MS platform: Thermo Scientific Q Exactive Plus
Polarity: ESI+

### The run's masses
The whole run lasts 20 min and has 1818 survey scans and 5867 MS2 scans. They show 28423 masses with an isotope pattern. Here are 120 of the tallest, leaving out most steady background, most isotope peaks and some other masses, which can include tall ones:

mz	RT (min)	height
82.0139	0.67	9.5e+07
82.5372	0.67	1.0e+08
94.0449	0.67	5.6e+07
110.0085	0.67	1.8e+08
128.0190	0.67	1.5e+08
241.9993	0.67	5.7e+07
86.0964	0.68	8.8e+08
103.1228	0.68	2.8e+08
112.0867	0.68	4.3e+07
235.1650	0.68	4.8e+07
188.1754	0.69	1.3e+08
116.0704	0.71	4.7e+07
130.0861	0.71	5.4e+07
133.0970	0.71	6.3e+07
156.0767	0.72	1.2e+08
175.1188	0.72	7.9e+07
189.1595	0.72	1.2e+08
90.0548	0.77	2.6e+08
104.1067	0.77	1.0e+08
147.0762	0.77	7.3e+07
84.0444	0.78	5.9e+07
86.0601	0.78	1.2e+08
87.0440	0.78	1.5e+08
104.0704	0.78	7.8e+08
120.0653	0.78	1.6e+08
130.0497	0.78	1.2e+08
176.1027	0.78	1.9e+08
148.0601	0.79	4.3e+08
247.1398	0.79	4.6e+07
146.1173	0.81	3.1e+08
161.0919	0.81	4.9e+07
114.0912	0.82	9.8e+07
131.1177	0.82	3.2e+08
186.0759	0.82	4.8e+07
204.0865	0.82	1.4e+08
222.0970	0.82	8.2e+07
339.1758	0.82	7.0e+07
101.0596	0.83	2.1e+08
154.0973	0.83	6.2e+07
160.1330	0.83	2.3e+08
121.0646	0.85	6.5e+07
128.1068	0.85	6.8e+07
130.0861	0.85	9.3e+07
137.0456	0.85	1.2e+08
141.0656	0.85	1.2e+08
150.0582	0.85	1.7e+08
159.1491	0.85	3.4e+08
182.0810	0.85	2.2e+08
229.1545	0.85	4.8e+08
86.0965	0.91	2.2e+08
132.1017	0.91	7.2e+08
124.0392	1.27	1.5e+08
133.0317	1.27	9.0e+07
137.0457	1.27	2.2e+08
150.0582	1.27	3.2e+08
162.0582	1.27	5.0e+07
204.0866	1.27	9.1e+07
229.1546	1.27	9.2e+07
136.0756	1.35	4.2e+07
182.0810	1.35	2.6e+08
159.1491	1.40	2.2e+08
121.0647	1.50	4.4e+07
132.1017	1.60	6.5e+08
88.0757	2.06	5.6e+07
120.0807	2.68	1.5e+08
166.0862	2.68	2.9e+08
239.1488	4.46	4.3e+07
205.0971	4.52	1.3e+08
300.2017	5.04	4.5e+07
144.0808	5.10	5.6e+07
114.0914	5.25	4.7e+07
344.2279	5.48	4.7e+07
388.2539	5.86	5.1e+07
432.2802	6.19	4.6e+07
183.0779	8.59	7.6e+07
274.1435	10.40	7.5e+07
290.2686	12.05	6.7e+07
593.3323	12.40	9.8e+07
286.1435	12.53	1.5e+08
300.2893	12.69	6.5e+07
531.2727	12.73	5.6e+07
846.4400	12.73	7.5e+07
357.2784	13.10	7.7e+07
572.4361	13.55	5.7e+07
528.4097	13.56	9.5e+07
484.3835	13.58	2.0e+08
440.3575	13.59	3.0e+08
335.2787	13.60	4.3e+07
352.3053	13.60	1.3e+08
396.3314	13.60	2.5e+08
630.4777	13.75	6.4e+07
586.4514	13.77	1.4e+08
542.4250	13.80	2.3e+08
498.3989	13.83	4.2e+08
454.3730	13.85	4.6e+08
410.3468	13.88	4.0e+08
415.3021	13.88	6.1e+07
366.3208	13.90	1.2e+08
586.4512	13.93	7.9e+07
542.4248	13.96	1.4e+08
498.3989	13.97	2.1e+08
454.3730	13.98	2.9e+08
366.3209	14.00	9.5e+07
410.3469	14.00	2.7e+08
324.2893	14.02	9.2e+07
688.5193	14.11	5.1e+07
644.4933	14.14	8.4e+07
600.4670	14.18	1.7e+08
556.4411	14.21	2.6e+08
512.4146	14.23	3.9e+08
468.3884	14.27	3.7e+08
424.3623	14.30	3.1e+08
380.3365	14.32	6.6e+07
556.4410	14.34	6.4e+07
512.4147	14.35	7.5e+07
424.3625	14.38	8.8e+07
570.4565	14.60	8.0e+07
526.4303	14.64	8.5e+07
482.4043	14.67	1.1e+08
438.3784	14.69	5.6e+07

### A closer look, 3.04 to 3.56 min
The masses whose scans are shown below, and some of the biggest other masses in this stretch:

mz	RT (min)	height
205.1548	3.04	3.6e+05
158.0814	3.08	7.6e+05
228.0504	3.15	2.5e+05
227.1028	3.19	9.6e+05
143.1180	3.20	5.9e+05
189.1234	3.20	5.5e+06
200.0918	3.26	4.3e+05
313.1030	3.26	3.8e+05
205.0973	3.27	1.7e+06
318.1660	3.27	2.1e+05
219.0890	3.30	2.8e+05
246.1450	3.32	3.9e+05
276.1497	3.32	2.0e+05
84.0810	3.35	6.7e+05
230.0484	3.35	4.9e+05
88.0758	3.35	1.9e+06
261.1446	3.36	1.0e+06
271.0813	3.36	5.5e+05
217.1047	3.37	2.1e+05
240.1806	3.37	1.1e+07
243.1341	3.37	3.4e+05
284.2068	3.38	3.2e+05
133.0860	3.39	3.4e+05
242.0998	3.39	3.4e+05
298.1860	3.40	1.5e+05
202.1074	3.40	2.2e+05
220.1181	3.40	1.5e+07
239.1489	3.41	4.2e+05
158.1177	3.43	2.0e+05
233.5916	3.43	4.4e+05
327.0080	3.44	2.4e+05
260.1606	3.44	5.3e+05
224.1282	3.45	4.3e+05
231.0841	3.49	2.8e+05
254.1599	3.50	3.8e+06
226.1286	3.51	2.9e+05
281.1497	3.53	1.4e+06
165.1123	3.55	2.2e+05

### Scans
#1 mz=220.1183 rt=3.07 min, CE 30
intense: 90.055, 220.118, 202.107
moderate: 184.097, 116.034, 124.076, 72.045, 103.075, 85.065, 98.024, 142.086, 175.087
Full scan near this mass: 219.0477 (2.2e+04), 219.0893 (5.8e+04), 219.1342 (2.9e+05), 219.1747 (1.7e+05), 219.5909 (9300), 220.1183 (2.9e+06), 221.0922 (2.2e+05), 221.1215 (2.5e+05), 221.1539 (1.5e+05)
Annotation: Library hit: pantothenic acid; C9H17NO5; [M+H]+; OCC(C)(C)C(O)C(=O)NCCC(=O)O.
Assigned peaks:
- 72.045: C3H6NO+ loss of C6H12O4
- 85.065: C5H9O+ loss of C4H9NO4
- 90.055: C3H8NO2+ loss of C6H10O3
- 98.024: C4H4NO2+
- 103.075: C5H11O2+ (*C(O)C(C)(C)CO)
- 116.034: C4H6NO3+ (*C(=O)NCCC(=O)O)
- 124.076: C7H10NO+
- 142.086: C7H12NO2+ loss of C2H6O3
- 184.097: C9H14NO3+ loss of 2 H2O
- 202.107: C9H16NO4+ loss of H2O
- 220.118: precursor

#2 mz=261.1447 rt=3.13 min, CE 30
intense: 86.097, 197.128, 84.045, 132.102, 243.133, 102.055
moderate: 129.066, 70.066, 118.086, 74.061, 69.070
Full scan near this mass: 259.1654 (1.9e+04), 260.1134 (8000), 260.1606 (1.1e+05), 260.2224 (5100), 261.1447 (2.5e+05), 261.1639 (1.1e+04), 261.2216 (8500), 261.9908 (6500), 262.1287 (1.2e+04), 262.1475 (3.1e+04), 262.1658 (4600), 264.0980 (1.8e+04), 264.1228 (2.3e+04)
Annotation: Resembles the [M+H]+ spectrum of 2-(3-carboxypropanoylamino)-3-methylpentanoic acid (CCC(C)C(N=C(O)CCC(=O)O)C(=O)O, m/z 232.1179); the precursor differs by +CH3N. That gives C11H20N2O5 ([M+H]+). The link is tentative.
Assigned peaks:
- 69.070: C5H9+ loss of C6H12N2O5
- 84.045: C4H6NO+ loss of C7H15NO4
- 86.097: C5H12N+ loss of C6H9NO5
- 102.055: C4H8NO2+ loss of C7H13NO3
- 129.066: C5H9N2O2+ loss of C6H12O3
- 132.102: C6H14NO2+ loss of C5H7NO3
- 197.128: C10H17N2O2+ loss of CH2O2 + H2O

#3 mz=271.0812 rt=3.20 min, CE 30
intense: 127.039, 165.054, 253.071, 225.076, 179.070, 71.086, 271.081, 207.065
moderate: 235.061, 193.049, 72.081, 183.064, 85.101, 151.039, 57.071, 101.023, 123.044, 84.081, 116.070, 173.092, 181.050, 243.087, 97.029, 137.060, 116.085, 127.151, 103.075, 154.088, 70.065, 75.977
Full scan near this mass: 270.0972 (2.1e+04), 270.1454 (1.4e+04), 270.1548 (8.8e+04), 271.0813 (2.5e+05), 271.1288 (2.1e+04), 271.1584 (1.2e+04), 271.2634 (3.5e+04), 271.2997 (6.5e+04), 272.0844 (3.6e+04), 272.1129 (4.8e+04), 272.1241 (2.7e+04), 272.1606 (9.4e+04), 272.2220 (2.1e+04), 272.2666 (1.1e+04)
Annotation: Formula only (level 4): C12H14O7, [M+H]+.
Assigned peaks:
- 57.071: C4H9+
- 71.086: C5H11+ loss of C7H4O7
- 97.029: C5H5O2+ loss of C7H10O5
- 101.023: C4H5O3+ loss of C8H10O4
- 103.075: C5H11O2+ loss of C7H4O5
- 123.044: C7H7O2+ loss of C5H8O5
- 127.039: C6H7O3+ loss of C6H8O4
- 137.060: C8H9O2+ loss of C4H6O5
- 151.039: C8H7O3+ loss of C4H8O4
- 165.054: C9H9O3+ loss of C3H6O4
- 179.070: C10H11O3+ loss of C2H4O4
- 181.050: C9H9O4+ loss of C3H6O3
- 183.064: C9H11O4+ loss of C3H4O3
- 193.049: C10H9O4+ loss of C2H6O3
- 207.065: C11H11O4+ loss of CH2O2 + H2O
- 225.076: C11H13O5+ loss of CH2O2
- 235.061: C12H11O5+ loss of 2 H2O
- 243.087: C11H15O6+ loss of CO
- 253.071: C12H13O6+ loss of H2O
- 271.081: precursor

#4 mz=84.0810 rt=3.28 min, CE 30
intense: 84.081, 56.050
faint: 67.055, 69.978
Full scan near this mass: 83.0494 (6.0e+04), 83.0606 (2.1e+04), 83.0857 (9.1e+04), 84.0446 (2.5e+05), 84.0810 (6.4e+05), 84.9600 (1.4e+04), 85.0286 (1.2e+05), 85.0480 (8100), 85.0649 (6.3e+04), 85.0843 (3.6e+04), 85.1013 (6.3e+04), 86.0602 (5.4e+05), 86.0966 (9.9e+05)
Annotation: The ion is C5H10N+. May be an in-source fragment.
Assigned peaks:
- 56.050: C3H6N+ loss of C2H4
- 67.055: C5H7+ loss of NH3
- 84.081: precursor

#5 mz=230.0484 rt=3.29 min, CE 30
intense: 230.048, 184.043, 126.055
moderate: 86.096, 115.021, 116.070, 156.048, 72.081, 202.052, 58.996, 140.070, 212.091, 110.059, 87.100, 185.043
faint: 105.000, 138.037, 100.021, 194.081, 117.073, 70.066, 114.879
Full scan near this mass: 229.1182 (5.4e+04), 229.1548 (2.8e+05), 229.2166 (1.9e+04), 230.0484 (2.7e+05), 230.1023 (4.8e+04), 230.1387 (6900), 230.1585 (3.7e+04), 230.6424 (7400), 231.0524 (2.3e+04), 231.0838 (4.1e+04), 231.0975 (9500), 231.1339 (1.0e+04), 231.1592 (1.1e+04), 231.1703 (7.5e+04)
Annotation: The ion is C9H12NO4S+. Class: Carboxylic acids and derivatives.
Assigned peaks:
- 58.996: C2H3S+ loss of C7H9NO4
- 70.066: C4H8N+ loss of C5H4O4S
- 100.021: C4H6NS+ loss of C5H6O4
- 105.000: C3H5O2S+ loss of C6H7NO2
- 110.059: C6H8NO+ loss of C3H4O3S
- 115.021: C5H7OS+ loss of C4H5NO3
- 116.070: C5H10NO2+ loss of C4H2O2S
- 126.055: C6H8NO2+ loss of C3H4O2S
- 138.037: C7H8NS+ loss of C2H4O4
- 140.070: C7H10NO2+ loss of C2H2O2S
- 156.048: C7H10NOS+ loss of C2H2O3
- 184.043: C8H10NO2S+ loss of CH2O2
- 202.052: C8H12NO3S+ loss of CO
- 230.048: precursor

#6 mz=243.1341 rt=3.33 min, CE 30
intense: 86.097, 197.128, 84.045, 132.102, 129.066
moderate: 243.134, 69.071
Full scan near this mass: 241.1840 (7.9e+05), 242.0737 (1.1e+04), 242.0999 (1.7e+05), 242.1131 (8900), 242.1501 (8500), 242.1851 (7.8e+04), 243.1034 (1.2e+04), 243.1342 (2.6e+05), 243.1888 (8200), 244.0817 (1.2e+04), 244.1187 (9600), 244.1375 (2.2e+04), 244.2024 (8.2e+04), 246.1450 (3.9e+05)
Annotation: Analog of Pyroglutamylvaline (CC(C)C(NC(=O)C1CCC(=O)N1)C(=O)O); mass difference +14.0157, +CH2. So [M+H]+ of C11H18N2O4. Suggests one more CH2 (methylated form or homolog). Treat the relationship as a lead only.
Assigned peaks:
- 69.071: C5H9+ loss of C6H10N2O4
- 84.045: C4H6NO+ loss of C7H13NO3
- 86.097: C5H12N+ loss of C6H7NO4
- 129.066: C5H9N2O2+ loss of C6H10O2
- 132.102: C6H14NO2+ loss of C5H5NO2
- 197.128: C10H17N2O2+ loss of CH2O2
- 243.134: precursor

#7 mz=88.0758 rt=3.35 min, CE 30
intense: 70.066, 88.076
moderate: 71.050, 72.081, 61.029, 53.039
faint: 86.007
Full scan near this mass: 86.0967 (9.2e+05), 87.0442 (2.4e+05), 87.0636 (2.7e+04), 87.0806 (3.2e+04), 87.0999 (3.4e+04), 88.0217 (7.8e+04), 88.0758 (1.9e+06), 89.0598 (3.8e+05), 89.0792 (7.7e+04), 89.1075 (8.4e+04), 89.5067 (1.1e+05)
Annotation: Likely formula C4H9NO ([M+H]+, ion C4H10NO+).
Assigned peaks:
- 53.039: C4H5+ loss of H2O + NH3
- 70.066: C4H8N+ loss of H2O
- 71.050: C4H7O+ loss of NH3
- 88.076: precursor
Possible structures for C4H9NO [M+H]+ (probability):
- 3-iminobutan-2-ol, CC(=N)C(C)O 13%
- 4-iminobutan-2-ol, CC(O)CC=N 8%
- 4-iminobutan-1-ol, N=CCCCO 5%
- something else 74%

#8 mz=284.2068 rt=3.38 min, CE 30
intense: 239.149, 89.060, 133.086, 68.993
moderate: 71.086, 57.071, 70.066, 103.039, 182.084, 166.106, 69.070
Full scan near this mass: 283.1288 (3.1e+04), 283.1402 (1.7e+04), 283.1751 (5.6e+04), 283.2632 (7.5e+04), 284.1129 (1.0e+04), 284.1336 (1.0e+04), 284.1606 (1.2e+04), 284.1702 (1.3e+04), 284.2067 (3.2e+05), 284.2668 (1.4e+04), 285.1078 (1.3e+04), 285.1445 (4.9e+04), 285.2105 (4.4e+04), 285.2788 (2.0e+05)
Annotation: Likely formula C12H26O6 ([M+NH4]+, ion C12H30NO6+). Class: Organooxygen compounds. A better scan would help confirm this.
Assigned peaks:
- 57.071: C4H9+
- 69.070: C5H9+
- 71.086: C5H11+
- 89.060: C4H9O2+
- 103.039: C4H7O3+
- 133.086: C6H13O3+
- 239.149: C10H23O6+ loss of C2H7N
Possible structures for C12H26O6 [M+NH4]+ (probability):
- 3,6,9,12,15-Pentaoxaheptadecan-1-ol, CCOCCOCCOCCOCCOCCO 49%
- something else 51%

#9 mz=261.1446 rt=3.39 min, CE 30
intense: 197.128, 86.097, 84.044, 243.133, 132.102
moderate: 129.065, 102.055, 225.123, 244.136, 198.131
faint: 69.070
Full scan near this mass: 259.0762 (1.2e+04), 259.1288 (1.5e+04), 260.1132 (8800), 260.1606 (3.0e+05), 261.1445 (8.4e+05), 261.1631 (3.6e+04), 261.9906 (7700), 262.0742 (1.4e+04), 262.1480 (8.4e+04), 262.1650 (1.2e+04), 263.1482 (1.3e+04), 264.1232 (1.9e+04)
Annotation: Likely formula C11H20N2O5 ([M+H]+, ion C11H21N2O5+). Class: Carboxylic acids and derivatives.
Assigned peaks:
- 69.070: C5H9+ loss of C6H12N2O5
- 84.044: C4H6NO+ loss of C7H15NO4
- 86.097: C5H12N+ loss of C6H9NO5
- 102.055: C4H8NO2+ loss of C7H13NO3
- 129.065: C5H9N2O2+ loss of C6H12O3
- 132.102: C6H14NO2+ loss of C5H7NO3
- 197.128: C10H17N2O2+ loss of CH2O2 + H2O
- 225.123: C11H17N2O3+ loss of 2 H2O
- 243.133: C11H19N2O4+ loss of H2O
Possible structures for C11H20N2O5 [M+H]+ (probability):
- glutamylisoleucine, CCC(C)C(NC(=O)C(N)CCC(=O)O)C(=O)O 43%
- Glu-Leu, CC(C)CC(NC(=O)C(N)CCC(=O)O)C(=O)O 3%
- gamma-Glu-Ile, CCC(C)C(NC(=O)CCC(N)C(=O)O)C(=O)O 3%
- something else 51%

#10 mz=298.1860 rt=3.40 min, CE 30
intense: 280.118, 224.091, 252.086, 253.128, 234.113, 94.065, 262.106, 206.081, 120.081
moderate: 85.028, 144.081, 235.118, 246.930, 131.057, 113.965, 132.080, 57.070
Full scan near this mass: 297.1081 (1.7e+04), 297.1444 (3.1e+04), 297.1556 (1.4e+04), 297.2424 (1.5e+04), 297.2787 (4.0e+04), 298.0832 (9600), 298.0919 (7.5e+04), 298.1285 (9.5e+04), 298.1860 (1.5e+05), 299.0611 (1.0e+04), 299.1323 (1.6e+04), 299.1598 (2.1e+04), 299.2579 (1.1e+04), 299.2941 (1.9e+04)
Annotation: The ion is C12H28NO7+. A better scan would help confirm this. The spectrum may be mixed.

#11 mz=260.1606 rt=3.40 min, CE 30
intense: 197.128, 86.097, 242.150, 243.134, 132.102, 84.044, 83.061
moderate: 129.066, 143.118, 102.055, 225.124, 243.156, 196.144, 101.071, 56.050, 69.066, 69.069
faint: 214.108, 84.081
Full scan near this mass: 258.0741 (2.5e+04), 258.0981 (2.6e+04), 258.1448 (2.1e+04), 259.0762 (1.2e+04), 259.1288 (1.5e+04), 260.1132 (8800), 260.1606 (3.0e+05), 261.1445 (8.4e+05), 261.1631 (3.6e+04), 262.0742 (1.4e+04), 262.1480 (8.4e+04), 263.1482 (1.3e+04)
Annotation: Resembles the [M+H]+ spectrum of gamma-Glutamylleucine (CC(C)CC(NC(=O)CCC(N)C(=O)O)C(=O)O, m/z 261.1445); the precursor differs by +HN -O. Ion C11H22N3O4+, neutral C11H21N3O4. Treat the relationship as a lead only.
Assigned peaks:
- 56.050: C3H6N+
- 83.061: C4H7N2+ loss of C7H15NO4
- 84.044: C4H6NO+ loss of C7H16N2O3
- 86.097: C5H12N+ loss of C6H10N2O4
- 101.071: C4H9N2O+ loss of C7H13NO3
- 102.055: C4H8NO2+ loss of C7H14N2O2
- 129.066: C5H9N2O2+ loss of C6H13NO2
- 132.102: C6H14NO2+ loss of C5H8N2O2
- 197.128: C10H17N2O2+ loss of CH5NO2
- 242.150: C11H20N3O3+ loss of H2O
- 243.134: C11H19N2O4+ loss of NH3

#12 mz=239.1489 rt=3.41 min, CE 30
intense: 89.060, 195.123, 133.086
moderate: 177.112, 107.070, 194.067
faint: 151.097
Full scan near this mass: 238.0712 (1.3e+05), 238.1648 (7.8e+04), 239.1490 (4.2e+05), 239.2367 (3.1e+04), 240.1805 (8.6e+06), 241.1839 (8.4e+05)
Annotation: The ion is C10H23O6+. Class: Organooxygen compounds.
Assigned peaks:
- 89.060: C4H9O2+ loss of C6H14O4
- 107.070: C4H11O3+ loss of C6H12O3
- 133.086: C6H13O3+ loss of C4H10O3
- 151.097: C6H15O4+ loss of C4H8O2
- 177.112: C8H17O4+ loss of C2H6O2
- 195.123: C8H19O5+ loss of C2H4O

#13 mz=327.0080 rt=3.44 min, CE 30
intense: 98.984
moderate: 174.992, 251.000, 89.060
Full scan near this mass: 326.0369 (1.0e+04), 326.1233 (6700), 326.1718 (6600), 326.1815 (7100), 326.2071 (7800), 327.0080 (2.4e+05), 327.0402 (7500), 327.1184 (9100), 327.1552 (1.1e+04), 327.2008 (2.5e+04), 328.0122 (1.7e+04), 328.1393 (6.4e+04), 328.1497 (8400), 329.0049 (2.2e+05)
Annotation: Tentative composition C9H19Cl3O4P+.
Possible structures for C9H18Cl3O4P [M+H]+ (probability):
- Tris(2-chloropropyl) phosphate, CC(Cl)COP(=O)(OCC(C)Cl)OCC(C)Cl 19%
- Tris(1-chloro-2-propyl)phosphate, CC(CCl)OP(=O)(OC(C)CCl)OC(C)CCl 17%
- bis(1-chloropropan-2-yl) 2-chloropropyl phosphate, CC(Cl)COP(=O)(OC(C)CCl)OC(C)CCl 6%
- 1-chloropropan-2-yl bis(2-chloropropyl) phosphate, CC(Cl)COP(=O)(OCC(C)Cl)OC(C)CCl 4%
- Tris(3-chloropropyl) phosphate, O=P(OCCCCl)(OCCCCl)OCCCCl 4%
- something else 50%

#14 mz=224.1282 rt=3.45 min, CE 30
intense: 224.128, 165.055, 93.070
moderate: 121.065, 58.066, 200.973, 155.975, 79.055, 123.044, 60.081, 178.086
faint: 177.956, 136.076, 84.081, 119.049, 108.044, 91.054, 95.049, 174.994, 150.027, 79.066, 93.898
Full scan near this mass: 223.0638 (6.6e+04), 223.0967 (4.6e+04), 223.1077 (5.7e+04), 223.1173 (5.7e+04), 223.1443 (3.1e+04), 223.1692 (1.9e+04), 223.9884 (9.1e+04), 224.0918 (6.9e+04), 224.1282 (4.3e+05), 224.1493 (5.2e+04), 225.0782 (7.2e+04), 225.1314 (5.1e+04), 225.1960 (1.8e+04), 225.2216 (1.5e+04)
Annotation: The ion is C12H18NO3+.
Assigned peaks:
- 58.066: C3H8N+ loss of C9H10O3
- 60.081: C3H10N+ loss of C9H8O3
- 79.055: C6H7+ loss of C6H11NO3
- 84.081: C5H10N+ loss of C7H8O3
- 91.054: C7H7+ loss of C5H11NO3
- 93.070: C7H9+ loss of C5H9NO3
- 95.049: C6H7O+ loss of C6H11NO2
- 108.044: C6H6NO+ loss of C6H12O2
- 119.049: C8H7O+ loss of C4H11NO2
- 121.065: C8H9O+ loss of C4H9NO2
- 123.044: C7H7O2+ loss of C5H11NO
- 136.076: C8H10NO+ loss of C4H8O2
- 165.055: C9H9O3+ loss of C3H9N
- 178.086: C10H12NO2+ loss of C2H6O
- 224.128: precursor

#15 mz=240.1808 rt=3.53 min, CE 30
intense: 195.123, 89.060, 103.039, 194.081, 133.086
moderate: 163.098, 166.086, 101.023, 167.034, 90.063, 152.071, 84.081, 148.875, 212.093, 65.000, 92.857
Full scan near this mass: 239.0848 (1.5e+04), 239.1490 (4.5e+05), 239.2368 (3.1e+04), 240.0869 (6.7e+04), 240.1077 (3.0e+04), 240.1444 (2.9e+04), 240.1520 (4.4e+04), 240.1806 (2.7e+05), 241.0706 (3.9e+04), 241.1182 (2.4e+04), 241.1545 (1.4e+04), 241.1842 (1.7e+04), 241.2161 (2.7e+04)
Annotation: Likely formula C10H22O5 ([M+NH4]+, ion C10H26NO5+). Class: Organooxygen compounds. A better scan would help confirm this.
Assigned peaks:
- 89.060: C4H9O2+
- 101.023: C4H5O3+
- 103.039: C4H7O3+
- 195.123: C8H19O5+ loss of C2H7N
Possible structures for C10H22O5 [M+NH4]+ (probability):
- 3,6,9,12-Tetraoxatetradecan-1-ol, CCOCCOCCOCCOCCO 39%
- something else 61%

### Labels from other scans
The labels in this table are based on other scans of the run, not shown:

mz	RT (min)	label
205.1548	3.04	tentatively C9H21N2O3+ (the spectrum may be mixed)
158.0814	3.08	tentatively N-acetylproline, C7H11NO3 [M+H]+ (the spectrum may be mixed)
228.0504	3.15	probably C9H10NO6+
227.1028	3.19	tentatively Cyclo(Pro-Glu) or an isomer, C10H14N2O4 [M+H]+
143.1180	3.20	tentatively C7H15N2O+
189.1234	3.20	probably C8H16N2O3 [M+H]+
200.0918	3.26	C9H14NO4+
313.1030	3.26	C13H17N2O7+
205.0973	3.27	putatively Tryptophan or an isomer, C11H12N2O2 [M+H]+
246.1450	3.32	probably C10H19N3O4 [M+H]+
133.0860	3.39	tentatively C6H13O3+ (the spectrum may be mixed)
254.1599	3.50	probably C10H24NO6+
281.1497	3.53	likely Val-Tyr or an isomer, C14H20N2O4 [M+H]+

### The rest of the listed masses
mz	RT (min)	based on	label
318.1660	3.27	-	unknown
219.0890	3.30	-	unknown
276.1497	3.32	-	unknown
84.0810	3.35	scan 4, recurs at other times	C5H10N+ (perhaps background, or a peak's tail)
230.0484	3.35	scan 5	C9H12NO4S+
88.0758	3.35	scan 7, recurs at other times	probably C4H9NO [M+H]+ (perhaps background, or a peak's tail)
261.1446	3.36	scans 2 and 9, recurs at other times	probably C11H20N2O5 [M+H]+ (perhaps background, or a peak's tail)
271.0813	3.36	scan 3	probably C12H14O7 [M+H]+
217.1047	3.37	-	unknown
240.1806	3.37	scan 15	probably C10H22O5 [M+NH4]+
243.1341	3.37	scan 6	probably C11H18N2O4 [M+H]+
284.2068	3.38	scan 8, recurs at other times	probably C12H26O6 [M+NH4]+ (perhaps background, or a peak's tail)
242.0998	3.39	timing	probably [M+Na]+ of the molecule that gives 220.1181 (putatively pantothenic acid)
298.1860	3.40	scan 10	probably C12H28NO7+ (the spectrum may be mixed)
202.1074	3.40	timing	probably [M+H-H2O]+ of the molecule that gives 220.1181 (putatively pantothenic acid)
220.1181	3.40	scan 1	putatively pantothenic acid, C9H17NO5 [M+H]+
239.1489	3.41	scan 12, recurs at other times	C10H23O6+ (perhaps background, or a peak's tail)
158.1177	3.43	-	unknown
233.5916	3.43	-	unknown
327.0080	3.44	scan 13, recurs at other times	tentatively C9H19Cl3O4P+ (perhaps background, or a peak's tail)
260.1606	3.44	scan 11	probably C11H21N3O4 [M+H]+
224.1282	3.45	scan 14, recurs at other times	C12H18NO3+ (perhaps background, or a peak's tail)
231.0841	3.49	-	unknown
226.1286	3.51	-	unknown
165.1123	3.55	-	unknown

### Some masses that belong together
- At 3.40 min, 3 masses probably come from one molecule, putatively pantothenic acid (C9H17NO5): 220.1181 [M+H]+, 242.0998 [M+Na]+ and 202.1074 [M+H-H2O]+.